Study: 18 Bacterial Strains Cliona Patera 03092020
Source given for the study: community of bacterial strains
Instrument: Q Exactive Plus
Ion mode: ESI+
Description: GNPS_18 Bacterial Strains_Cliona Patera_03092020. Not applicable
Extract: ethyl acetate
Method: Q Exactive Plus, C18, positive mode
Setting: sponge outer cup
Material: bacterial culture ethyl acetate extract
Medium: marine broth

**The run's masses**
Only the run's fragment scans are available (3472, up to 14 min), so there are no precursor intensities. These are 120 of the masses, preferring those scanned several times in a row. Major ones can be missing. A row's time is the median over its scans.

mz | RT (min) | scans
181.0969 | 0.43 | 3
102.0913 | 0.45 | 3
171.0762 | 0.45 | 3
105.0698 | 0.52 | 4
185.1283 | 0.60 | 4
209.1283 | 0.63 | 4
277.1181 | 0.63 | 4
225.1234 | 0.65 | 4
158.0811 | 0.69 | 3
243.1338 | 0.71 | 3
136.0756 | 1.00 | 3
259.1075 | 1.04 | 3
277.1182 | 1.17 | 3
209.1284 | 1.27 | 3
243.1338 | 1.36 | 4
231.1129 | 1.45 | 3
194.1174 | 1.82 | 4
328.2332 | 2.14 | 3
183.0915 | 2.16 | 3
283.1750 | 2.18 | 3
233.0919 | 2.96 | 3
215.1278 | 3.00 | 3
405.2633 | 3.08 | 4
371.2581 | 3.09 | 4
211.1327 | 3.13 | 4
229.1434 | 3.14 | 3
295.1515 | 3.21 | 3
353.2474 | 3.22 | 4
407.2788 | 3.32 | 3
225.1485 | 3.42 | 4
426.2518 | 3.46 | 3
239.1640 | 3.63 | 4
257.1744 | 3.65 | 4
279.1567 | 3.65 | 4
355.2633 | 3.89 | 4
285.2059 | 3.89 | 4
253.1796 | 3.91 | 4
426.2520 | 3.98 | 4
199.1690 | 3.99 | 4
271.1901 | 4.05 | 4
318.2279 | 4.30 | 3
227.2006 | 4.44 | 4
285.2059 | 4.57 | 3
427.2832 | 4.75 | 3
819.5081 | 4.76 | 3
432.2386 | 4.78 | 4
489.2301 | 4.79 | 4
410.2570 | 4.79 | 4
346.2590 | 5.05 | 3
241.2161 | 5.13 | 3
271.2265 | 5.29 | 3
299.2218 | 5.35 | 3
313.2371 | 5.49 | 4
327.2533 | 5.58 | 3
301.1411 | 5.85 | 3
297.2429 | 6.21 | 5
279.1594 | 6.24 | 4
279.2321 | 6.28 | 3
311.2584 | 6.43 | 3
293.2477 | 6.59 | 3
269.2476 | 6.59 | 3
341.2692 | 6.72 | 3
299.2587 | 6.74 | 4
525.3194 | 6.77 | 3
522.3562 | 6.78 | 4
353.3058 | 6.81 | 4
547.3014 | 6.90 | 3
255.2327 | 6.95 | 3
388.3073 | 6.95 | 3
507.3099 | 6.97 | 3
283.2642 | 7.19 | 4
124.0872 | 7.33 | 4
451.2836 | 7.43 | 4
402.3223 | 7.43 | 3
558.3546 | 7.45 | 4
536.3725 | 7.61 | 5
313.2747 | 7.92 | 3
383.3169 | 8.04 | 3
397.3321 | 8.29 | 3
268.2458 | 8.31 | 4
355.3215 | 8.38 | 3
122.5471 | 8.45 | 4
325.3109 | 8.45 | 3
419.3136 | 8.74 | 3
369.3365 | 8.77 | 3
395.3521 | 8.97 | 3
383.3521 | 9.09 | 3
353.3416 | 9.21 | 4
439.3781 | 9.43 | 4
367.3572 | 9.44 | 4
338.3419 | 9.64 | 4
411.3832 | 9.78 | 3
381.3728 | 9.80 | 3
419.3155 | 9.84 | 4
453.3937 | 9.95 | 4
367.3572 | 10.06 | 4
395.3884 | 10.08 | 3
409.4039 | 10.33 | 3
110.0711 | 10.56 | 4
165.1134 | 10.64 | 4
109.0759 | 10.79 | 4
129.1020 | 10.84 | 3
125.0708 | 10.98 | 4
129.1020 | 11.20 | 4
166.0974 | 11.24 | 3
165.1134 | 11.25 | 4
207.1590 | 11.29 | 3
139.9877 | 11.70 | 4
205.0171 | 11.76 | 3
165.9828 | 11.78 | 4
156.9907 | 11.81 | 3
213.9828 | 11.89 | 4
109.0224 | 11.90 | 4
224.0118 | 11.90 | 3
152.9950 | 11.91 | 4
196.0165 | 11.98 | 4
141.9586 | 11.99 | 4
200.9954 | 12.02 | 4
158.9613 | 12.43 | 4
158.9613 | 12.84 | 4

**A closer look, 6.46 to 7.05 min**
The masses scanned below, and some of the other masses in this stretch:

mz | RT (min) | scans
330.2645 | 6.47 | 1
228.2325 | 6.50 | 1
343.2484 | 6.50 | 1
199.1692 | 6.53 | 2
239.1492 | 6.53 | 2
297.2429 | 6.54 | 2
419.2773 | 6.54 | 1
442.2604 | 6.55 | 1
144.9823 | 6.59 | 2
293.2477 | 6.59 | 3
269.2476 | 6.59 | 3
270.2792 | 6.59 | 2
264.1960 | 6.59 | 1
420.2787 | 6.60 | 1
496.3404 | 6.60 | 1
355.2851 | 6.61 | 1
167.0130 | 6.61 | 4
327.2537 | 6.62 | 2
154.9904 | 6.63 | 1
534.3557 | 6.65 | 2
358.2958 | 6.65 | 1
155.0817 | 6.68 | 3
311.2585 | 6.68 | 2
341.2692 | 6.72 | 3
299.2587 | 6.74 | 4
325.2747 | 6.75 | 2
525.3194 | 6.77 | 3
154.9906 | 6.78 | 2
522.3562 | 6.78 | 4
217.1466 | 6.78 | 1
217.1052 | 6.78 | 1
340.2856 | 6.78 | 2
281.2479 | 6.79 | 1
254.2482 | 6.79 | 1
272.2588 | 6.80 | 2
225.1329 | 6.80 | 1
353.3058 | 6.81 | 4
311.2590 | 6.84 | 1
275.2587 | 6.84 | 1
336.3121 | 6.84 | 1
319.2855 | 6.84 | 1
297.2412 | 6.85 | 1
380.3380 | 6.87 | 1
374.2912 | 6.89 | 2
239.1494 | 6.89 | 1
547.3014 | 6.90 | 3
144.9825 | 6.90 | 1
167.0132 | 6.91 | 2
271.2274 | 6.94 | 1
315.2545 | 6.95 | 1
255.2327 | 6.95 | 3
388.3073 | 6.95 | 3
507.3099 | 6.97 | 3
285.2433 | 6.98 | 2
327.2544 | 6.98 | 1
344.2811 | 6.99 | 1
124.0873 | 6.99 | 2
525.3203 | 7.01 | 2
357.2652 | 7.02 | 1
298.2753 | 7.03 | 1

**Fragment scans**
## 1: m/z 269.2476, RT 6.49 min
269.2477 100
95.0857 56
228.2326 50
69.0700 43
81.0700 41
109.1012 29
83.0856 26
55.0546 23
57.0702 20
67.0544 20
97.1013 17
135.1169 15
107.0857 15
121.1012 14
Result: The ion is C17H33O2+.
Peak assignments: 55.0546: C4H7+ | 57.0702: C4H9+ | 67.0544: C5H7+ | 69.0700: C5H9+ | 81.0700: C6H9+ | 83.0856: C6H11+ | 95.0857: C7H11+ | 97.1013: C7H13+ | 107.0857: C8H11+ | 109.1012: C8H13+ | 135.1169: C10H15+ | 269.2477: precursor

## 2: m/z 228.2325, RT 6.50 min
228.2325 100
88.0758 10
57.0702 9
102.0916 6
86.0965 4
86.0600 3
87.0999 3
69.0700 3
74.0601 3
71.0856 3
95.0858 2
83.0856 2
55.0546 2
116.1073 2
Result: The ion is C14H30NO+.
Peak assignments: 55.0546: C4H7+ | 57.0702: C4H9+ | 69.0700: C5H9+ | 71.0856: C5H11+ | 74.0601: C3H8NO+ | 83.0856: C6H11+ | 86.0600: C4H8NO+ | 86.0965: C5H12N+ | 88.0758: C4H10NO+ | 95.0858: C7H11+ | 102.0916: C5H12NO+ | 116.1073: C6H14NO+ | 228.2325: precursor

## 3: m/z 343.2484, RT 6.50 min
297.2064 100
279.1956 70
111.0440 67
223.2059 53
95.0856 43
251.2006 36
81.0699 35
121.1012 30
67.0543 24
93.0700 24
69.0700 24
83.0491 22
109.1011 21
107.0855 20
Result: C19H35O5+; most likely C19H34O5 as [M+H]+. No structure assigned.
Peak assignments: 67.0543: C5H7+ | 69.0700: C5H9+ | 81.0699: C6H9+ | 83.0491: C5H7O+ | 93.0700: C7H9+ | 95.0856: C7H11+ | 107.0855: C8H11+ | 109.1011: C8H13+ | 111.0440: C6H7O2+ | 223.2059: C15H27O+ | 251.2006: C16H27O2+ | 279.1956: C17H27O3+ | 297.2064: C17H29O4+

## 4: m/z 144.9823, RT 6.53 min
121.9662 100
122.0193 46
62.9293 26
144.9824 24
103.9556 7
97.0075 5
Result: Likely inorganic or metal-containing ion. This scan alone may not settle the call.

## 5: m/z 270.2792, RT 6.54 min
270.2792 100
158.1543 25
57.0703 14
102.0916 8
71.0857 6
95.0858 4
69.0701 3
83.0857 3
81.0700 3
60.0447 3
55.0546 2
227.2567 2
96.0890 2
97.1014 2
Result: C17H36NO+; most likely C17H35NO as [M+H]+. No structure assigned.
Peak assignments: 55.0546: C4H7+ | 57.0703: C4H9+ | 60.0447: C2H6NO+ | 69.0701: C5H9+ | 71.0857: C5H11+ | 81.0700: C6H9+ | 83.0857: C6H11+ | 95.0858: C7H11+ | 97.1014: C7H13+ | 102.0916: C5H12NO+ | 158.1543: C9H20NO+ | 270.2792: precursor
Candidates for C17H35NO [M+H]+, with the chance of each: N-(2-ethylhexyl)-3,5,5-trimethylhexanamide, CCCCC(CC)CNC(=O)CC(C)CC(C)(C)C 14% | CCCCCCCCNC(=O)CC(C)CC(C)(C)C (in silico) 3% | not listed 83%

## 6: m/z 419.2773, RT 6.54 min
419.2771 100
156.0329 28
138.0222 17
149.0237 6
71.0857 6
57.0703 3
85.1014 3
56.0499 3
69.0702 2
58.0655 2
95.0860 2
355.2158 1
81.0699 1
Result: Low-mass fragments fit 95.0860 C7H11+, 85.1014 C6H13+, 81.0699 C6H9+, 71.0857 C5H11+, 69.0702 C5H9+, 58.0655 C3H8N+, 57.0703 C4H9+, 56.0499 C3H6N+.

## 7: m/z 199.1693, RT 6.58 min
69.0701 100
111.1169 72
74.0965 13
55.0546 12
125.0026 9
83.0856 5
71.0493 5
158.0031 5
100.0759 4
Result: C12H23O2+; most likely C12H22O2 as [M+H]+. No structure assigned.
Peak assignments: 55.0546: C4H7+ | 69.0701: C5H9+ | 71.0493: C4H7O+ | 83.0856: C6H11+ | 111.1169: C8H15+

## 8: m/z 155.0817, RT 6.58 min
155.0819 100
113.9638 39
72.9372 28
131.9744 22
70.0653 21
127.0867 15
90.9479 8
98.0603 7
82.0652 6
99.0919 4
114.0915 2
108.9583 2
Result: The ion is C7H11N2O2+.

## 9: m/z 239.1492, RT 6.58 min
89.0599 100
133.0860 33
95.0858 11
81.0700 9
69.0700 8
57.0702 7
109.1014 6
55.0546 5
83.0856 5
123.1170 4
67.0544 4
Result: [M+H]+ of C10H22O6, probably pentaethylene glycol, OCCOCCOCCOCCOCCO.
Peak assignments: 55.0546: C4H7+ | 57.0702: C4H9+ | 67.0544: C5H7+ | 69.0700: C5H9+ | 81.0700: C6H9+ | 83.0856: C6H11+ | 89.0599: C4H9O2+ (piece *CCOCCO) | 95.0858: C7H11+ | 109.1014: C8H13+ | 123.1170: C9H15+ | 133.0860: C6H13O3+ (piece *CCOCCOCCO)
Candidates for C10H22O6 [M+H]+, with the chance of each: pentaethylene glycol, OCCOCCOCCOCCOCCO 85% | not listed 15%

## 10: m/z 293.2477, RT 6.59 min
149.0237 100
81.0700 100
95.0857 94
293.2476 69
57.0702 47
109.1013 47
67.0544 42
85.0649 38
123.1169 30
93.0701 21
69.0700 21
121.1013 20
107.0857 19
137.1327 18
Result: The ion is C19H33O2+.
Peak assignments: 57.0702: C4H9+ | 67.0544: C5H7+ | 69.0700: C5H9+ | 81.0700: C6H9+ | 85.0649: C5H9O+ | 93.0701: C7H9+ | 95.0857: C7H11+ | 107.0857: C8H11+ | 109.1013: C8H13+ | 123.1169: C9H15+ | 137.1327: C10H17+ | 293.2476: precursor

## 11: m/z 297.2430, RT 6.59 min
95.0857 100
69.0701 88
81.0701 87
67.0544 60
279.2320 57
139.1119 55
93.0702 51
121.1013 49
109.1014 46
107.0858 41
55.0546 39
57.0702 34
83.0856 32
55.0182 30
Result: Probably FA 18:2;O, C18H32O3, as [M+H]+.
Peak assignments: 55.0182: C3H3O+ | 55.0546: C4H7+ | 57.0702: C4H9+ | 67.0544: C5H7+ | 69.0701: C5H9+ | 81.0701: C6H9+ | 83.0856: C6H11+ | 93.0702: C7H9+ | 95.0857: C7H11+ | 107.0858: C8H11+ | 109.1014: C8H13+ | 139.1119: C9H15O+ | 279.2320: C18H31O2+

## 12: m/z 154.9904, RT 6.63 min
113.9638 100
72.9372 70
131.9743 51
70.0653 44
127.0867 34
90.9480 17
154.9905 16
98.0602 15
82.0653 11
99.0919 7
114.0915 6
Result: Likely iron adduct ion: FeC4H7N2O+.

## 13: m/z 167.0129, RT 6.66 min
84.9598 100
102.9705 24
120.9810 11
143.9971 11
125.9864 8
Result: Likely inorganic or metal-containing ion.

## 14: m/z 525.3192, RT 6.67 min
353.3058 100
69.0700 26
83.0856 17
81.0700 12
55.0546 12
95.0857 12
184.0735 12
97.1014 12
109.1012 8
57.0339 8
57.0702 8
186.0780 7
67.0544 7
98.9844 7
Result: A weak lead: LPG 19:1, C25H49O9P, [M+H]+.
Peak assignments: 55.0546: C4H7+ | 57.0339: C3H5O+ | 57.0702: C4H9+ | 67.0544: C5H7+ | 69.0700: C5H9+ | 81.0700: C6H9+ | 83.0856: C6H11+ | 95.0857: C7H11+ | 97.1014: C7H13+ | 98.9844: H4O4P+ | 109.1012: C8H13+ | 353.3058: C22H41O3+

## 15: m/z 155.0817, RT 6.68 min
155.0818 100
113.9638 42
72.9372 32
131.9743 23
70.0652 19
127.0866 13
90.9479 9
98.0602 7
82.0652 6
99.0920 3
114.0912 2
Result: The ion is C7H11N2O2+.

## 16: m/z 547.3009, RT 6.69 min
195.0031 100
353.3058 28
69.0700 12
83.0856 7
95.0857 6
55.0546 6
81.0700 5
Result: A weak lead: LPG 19:1, C25H49O9P, [M+Na]+.
Peak assignments: 55.0546: C4H7+ | 69.0700: C5H9+ | 81.0700: C6H9+ | 83.0856: C6H11+ | 95.0857: C7H11+ | 195.0031: C3H9NaO6P+ | 353.3058: C22H41O3+

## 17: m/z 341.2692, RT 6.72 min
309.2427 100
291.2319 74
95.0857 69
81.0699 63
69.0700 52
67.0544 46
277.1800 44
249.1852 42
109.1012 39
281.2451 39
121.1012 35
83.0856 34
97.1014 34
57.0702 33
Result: C20H37O4+; most likely C20H36O4 as [M+H]+. No structure assigned. Likely class: Fatty Acyls.
Peak assignments: 57.0702: C4H9+ | 67.0544: C5H7+ | 69.0700: C5H9+ | 81.0699: C6H9+ | 83.0856: C6H11+ | 95.0857: C7H11+ | 97.1014: C7H13+ | 109.1012: C8H13+ | 291.2319: C19H31O2+ | 309.2427: C19H33O3+

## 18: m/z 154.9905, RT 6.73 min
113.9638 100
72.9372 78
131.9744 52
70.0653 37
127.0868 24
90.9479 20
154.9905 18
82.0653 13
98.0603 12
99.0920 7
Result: Likely iron adduct ion: FeC4H7N2O+.

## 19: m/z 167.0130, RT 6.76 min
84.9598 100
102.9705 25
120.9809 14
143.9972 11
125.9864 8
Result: Likely inorganic or metal-containing ion.

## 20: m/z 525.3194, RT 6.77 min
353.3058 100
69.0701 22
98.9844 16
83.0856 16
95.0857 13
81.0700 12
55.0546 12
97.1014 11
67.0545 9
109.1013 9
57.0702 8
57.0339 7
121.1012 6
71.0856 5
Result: A weak lead: LPG 19:1, C25H49O9P, [M+H]+.
Peak assignments: 55.0546: C4H7+ | 57.0339: C3H5O+ | 57.0702: C4H9+ | 67.0545: C5H7+ | 69.0701: C5H9+ | 71.0856: C5H11+ | 81.0700: C6H9+ | 83.0856: C6H11+ | 95.0857: C7H11+ | 97.1014: C7H13+ | 98.9844: H4O4P+ | 109.1013: C8H13+ | 353.3058: C22H41O3+

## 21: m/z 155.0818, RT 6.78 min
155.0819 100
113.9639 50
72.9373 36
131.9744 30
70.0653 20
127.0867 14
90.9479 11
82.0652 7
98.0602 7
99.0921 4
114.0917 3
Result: The ion is C7H11N2O2+.

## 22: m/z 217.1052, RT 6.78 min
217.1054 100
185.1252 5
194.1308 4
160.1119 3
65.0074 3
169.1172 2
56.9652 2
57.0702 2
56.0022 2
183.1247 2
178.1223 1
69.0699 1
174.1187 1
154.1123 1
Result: Low-mass fragments fit 69.0699 C5H9+, 57.0702 C4H9+.

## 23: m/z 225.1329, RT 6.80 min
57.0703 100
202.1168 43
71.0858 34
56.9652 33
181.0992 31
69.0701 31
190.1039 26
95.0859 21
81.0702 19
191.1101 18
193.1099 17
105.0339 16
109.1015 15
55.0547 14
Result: Low-mass fragments fit 109.1015 C8H13+, 95.0859 C7H11+, 81.0702 C6H9+, 71.0858 C5H11+, 69.0701 C5H9+, 57.0703 C4H9+, 55.0547 C4H7+.

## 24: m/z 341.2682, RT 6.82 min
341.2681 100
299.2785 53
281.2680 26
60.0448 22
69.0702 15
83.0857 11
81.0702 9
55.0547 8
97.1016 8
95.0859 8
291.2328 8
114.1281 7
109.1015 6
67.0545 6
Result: The ion is C20H37O4+. This scan alone may not settle the call.

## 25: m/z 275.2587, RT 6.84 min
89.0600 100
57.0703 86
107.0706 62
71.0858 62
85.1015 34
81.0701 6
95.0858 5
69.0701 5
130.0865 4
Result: [M+H]+ of C16H34O3; probably 2-(2-dodecoxyethoxy)ethanol, CCCCCCCCCCCCOCCOCCO or a near isomer.
Peak assignments: 57.0703: C4H9+ | 69.0701: C5H9+ | 71.0858: C5H11+ | 81.0701: C6H9+ | 85.1015: C6H13+ | 95.0858: C7H11+ | 107.0706: C4H11O3+

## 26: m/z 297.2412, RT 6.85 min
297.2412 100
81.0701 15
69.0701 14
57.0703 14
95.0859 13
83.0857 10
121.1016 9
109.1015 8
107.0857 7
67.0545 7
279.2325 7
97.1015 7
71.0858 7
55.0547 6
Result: Comes out with scan 25, and the two masses fit one molecule, C16H34O3, as [M+H]+ there and [M+Na]+ here. From this scan alone: A weak lead: FA 18:1;O2, C18H34O4, [M+H-H2O]+.
Peak assignments: 55.0547: C4H7+ | 57.0703: C4H9+ | 67.0545: C5H7+ | 69.0701: C5H9+ | 71.0858: C5H11+ | 81.0701: C6H9+ | 83.0857: C6H11+ | 95.0859: C7H11+ | 97.1015: C7H13+ | 107.0857: C8H11+ | 109.1015: C8H13+ | 279.2325: C18H31O2+ | 297.2412: precursor

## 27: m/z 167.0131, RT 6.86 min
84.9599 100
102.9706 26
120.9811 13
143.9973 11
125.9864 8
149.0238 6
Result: Likely inorganic or metal-containing ion.

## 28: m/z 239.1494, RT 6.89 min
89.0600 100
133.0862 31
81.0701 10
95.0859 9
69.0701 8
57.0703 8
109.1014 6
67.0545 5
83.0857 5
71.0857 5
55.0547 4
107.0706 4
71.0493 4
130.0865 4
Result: [M+H]+ of C10H22O6, probably pentaethylene glycol, OCCOCCOCCOCCOCCO.
Peak assignments: 55.0547: C4H7+ | 57.0703: C4H9+ | 67.0545: C5H7+ | 69.0701: C5H9+ | 71.0493: C4H7O+ | 71.0857: C5H11+ | 81.0701: C6H9+ | 83.0857: C6H11+ | 89.0600: C4H9O2+ (piece *CCOCCO) | 95.0859: C7H11+ | 107.0706: C4H11O3+ (piece *OCCOCCO) | 109.1014: C8H13+ | 133.0862: C6H13O3+ (piece *CCOCCOCCO)
Candidates for C10H22O6 [M+H]+, with the chance of each: pentaethylene glycol, OCCOCCOCCOCCOCCO 85% | not listed 15%

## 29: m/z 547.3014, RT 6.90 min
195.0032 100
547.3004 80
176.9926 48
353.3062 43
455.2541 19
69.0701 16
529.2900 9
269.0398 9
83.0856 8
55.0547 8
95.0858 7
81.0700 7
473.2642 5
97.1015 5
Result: A weak lead: LPG 19:1, C25H49O9P, [M+Na]+.
Peak assignments: 55.0547: C4H7+ | 69.0701: C5H9+ | 81.0700: C6H9+ | 83.0856: C6H11+ | 95.0858: C7H11+ | 97.1015: C7H13+ | 176.9926: C3H7NaO5P+ | 195.0032: C3H9NaO6P+ | 353.3062: C22H41O3+ | 529.2900: C25H47NaO8P+ | 547.3004: precursor

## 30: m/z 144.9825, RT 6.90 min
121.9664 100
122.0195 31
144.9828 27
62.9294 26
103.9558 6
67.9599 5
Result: Likely inorganic or metal-containing ion.

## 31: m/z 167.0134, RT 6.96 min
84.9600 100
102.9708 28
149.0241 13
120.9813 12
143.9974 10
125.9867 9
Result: Likely inorganic or metal-containing ion.

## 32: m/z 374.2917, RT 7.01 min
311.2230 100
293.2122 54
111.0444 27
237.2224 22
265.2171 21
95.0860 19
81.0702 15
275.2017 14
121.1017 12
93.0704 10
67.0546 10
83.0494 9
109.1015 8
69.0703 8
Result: C20H40NO5+; most likely C20H36O5 as [M+NH4]+. No structure assigned.
Peak assignments: 67.0546: C5H7+ | 69.0703: C5H9+ | 81.0702: C6H9+ | 83.0494: C5H7O+ | 93.0704: C7H9+ | 95.0860: C7H11+ | 109.1015: C8H13+ | 111.0444: C6H7O2+ | 237.2224: C16H29O+ | 265.2171: C17H29O2+ | 275.2017: C18H27O2+ | 293.2122: C18H29O3+ | 311.2230: C18H31O4+

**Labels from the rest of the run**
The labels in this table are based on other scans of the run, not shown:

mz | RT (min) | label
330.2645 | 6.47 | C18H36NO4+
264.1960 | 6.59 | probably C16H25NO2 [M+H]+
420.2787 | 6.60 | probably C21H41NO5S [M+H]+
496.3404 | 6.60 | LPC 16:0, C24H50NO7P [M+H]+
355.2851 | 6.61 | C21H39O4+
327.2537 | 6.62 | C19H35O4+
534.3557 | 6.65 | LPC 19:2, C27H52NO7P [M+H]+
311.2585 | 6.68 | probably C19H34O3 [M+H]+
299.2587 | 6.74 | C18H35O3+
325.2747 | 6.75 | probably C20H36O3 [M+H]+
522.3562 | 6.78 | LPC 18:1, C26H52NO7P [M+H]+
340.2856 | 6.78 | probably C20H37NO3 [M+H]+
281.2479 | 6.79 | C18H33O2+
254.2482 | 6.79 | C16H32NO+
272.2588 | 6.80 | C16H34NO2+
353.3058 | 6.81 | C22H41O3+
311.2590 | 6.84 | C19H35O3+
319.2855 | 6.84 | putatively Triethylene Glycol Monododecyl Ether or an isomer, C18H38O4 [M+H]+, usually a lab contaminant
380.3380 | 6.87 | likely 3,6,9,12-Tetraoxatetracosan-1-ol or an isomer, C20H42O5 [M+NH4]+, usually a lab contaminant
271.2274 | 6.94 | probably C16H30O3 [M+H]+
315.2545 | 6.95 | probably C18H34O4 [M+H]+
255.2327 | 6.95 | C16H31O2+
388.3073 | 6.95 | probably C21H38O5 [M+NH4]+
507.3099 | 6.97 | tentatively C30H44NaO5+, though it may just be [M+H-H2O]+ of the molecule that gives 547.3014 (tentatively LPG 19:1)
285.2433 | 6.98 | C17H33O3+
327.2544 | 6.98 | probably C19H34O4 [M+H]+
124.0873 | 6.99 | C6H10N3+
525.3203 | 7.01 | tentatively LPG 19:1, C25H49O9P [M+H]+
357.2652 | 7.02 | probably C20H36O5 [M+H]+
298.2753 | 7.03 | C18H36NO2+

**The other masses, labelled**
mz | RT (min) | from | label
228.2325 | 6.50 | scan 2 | C14H30NO+
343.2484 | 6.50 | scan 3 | probably C19H34O5 [M+H]+
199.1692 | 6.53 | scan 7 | probably C12H22O2 [M+H]+
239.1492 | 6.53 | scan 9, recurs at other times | likely pentaethylene glycol, C10H22O6 [M+H]+, usually a lab contaminant (perhaps background, or a peak's tail)
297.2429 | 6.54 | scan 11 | likely FA 18:2;O, C18H32O3 [M+H]+
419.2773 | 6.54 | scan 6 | unknown
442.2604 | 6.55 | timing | probably [M+Na]+ of the molecule that gives 420.2787 (C21H41NO5S)
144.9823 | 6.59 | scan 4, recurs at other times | probably an inorganic or metal-containing ion (perhaps background, or a peak's tail)
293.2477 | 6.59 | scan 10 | C19H33O2+
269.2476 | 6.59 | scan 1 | C17H33O2+
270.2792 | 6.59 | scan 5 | probably C17H35NO [M+H]+
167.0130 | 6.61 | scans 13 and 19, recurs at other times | probably an inorganic or metal-containing ion (perhaps background, or a peak's tail)
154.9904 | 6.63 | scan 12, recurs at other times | probably an iron adduct ion (perhaps background, or a peak's tail)
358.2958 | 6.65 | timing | probably [M+NH4]+ of the molecule that gives 341.2692 (C20H36O4)
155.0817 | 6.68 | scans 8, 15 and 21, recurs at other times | probably C7H11N2O2+ (perhaps background, or a peak's tail)
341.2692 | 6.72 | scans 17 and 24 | probably C20H36O4 [M+H]+
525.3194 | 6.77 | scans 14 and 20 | tentatively LPG 19:1, C25H49O9P [M+H]+
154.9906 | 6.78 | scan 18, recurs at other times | probably an iron adduct ion (perhaps background, or a peak's tail)
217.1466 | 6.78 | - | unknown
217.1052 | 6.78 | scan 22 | unknown
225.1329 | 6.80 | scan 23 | unknown
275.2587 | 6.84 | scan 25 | likely 2-(2-dodecoxyethoxy)ethanol or an isomer, C16H34O3 [M+H]+, usually a lab contaminant
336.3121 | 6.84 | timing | probably [M+NH4]+ of the molecule that gives 319.2855 (putatively Triethylene Glycol Monododecyl Ether or an isomer), usually a lab contaminant
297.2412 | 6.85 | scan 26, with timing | tentatively FA 18:1;O2, C18H34O4 [M+H-H2O]+, though it may just be [M+Na]+ of the molecule that gives 275.2587 (likely 2-(2-dodecoxyethoxy)ethanol or an isomer), usually a lab contaminant
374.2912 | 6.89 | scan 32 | probably C20H36O5 [M+NH4]+
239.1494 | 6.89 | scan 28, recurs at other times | likely pentaethylene glycol, C10H22O6 [M+H]+, usually a lab contaminant (perhaps background, or a peak's tail)
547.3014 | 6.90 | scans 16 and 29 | tentatively LPG 19:1, C25H49O9P [M+Na]+
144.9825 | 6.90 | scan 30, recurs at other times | probably an inorganic or metal-containing ion (perhaps background, or a peak's tail)
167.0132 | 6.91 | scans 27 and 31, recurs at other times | probably an inorganic or metal-containing ion (perhaps background, or a peak's tail)
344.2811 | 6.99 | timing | probably [M+NH4]+ of the molecule that gives 327.2544 (C19H34O4)

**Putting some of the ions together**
- At 6.60 min, 2 masses probably come from one molecule, C21H41NO5S: 420.2787 [M+H]+ and 442.2604 [M+Na]+.
- At 6.72 min, 2 masses probably come from one molecule, C20H36O4: 341.2692 [M+H]+ and 358.2958 [M+NH4]+.
- At 6.84 min, 2 masses probably come from one molecule, putatively Triethylene Glycol Monododecyl Ether or an isomer (C18H38O4), usually a lab contaminant: 319.2855 [M+H]+ and 336.3121 [M+NH4]+.
- At 6.98 min, 2 masses probably come from one molecule, C19H34O4: 327.2544 [M+H]+ and 344.2811 [M+NH4]+.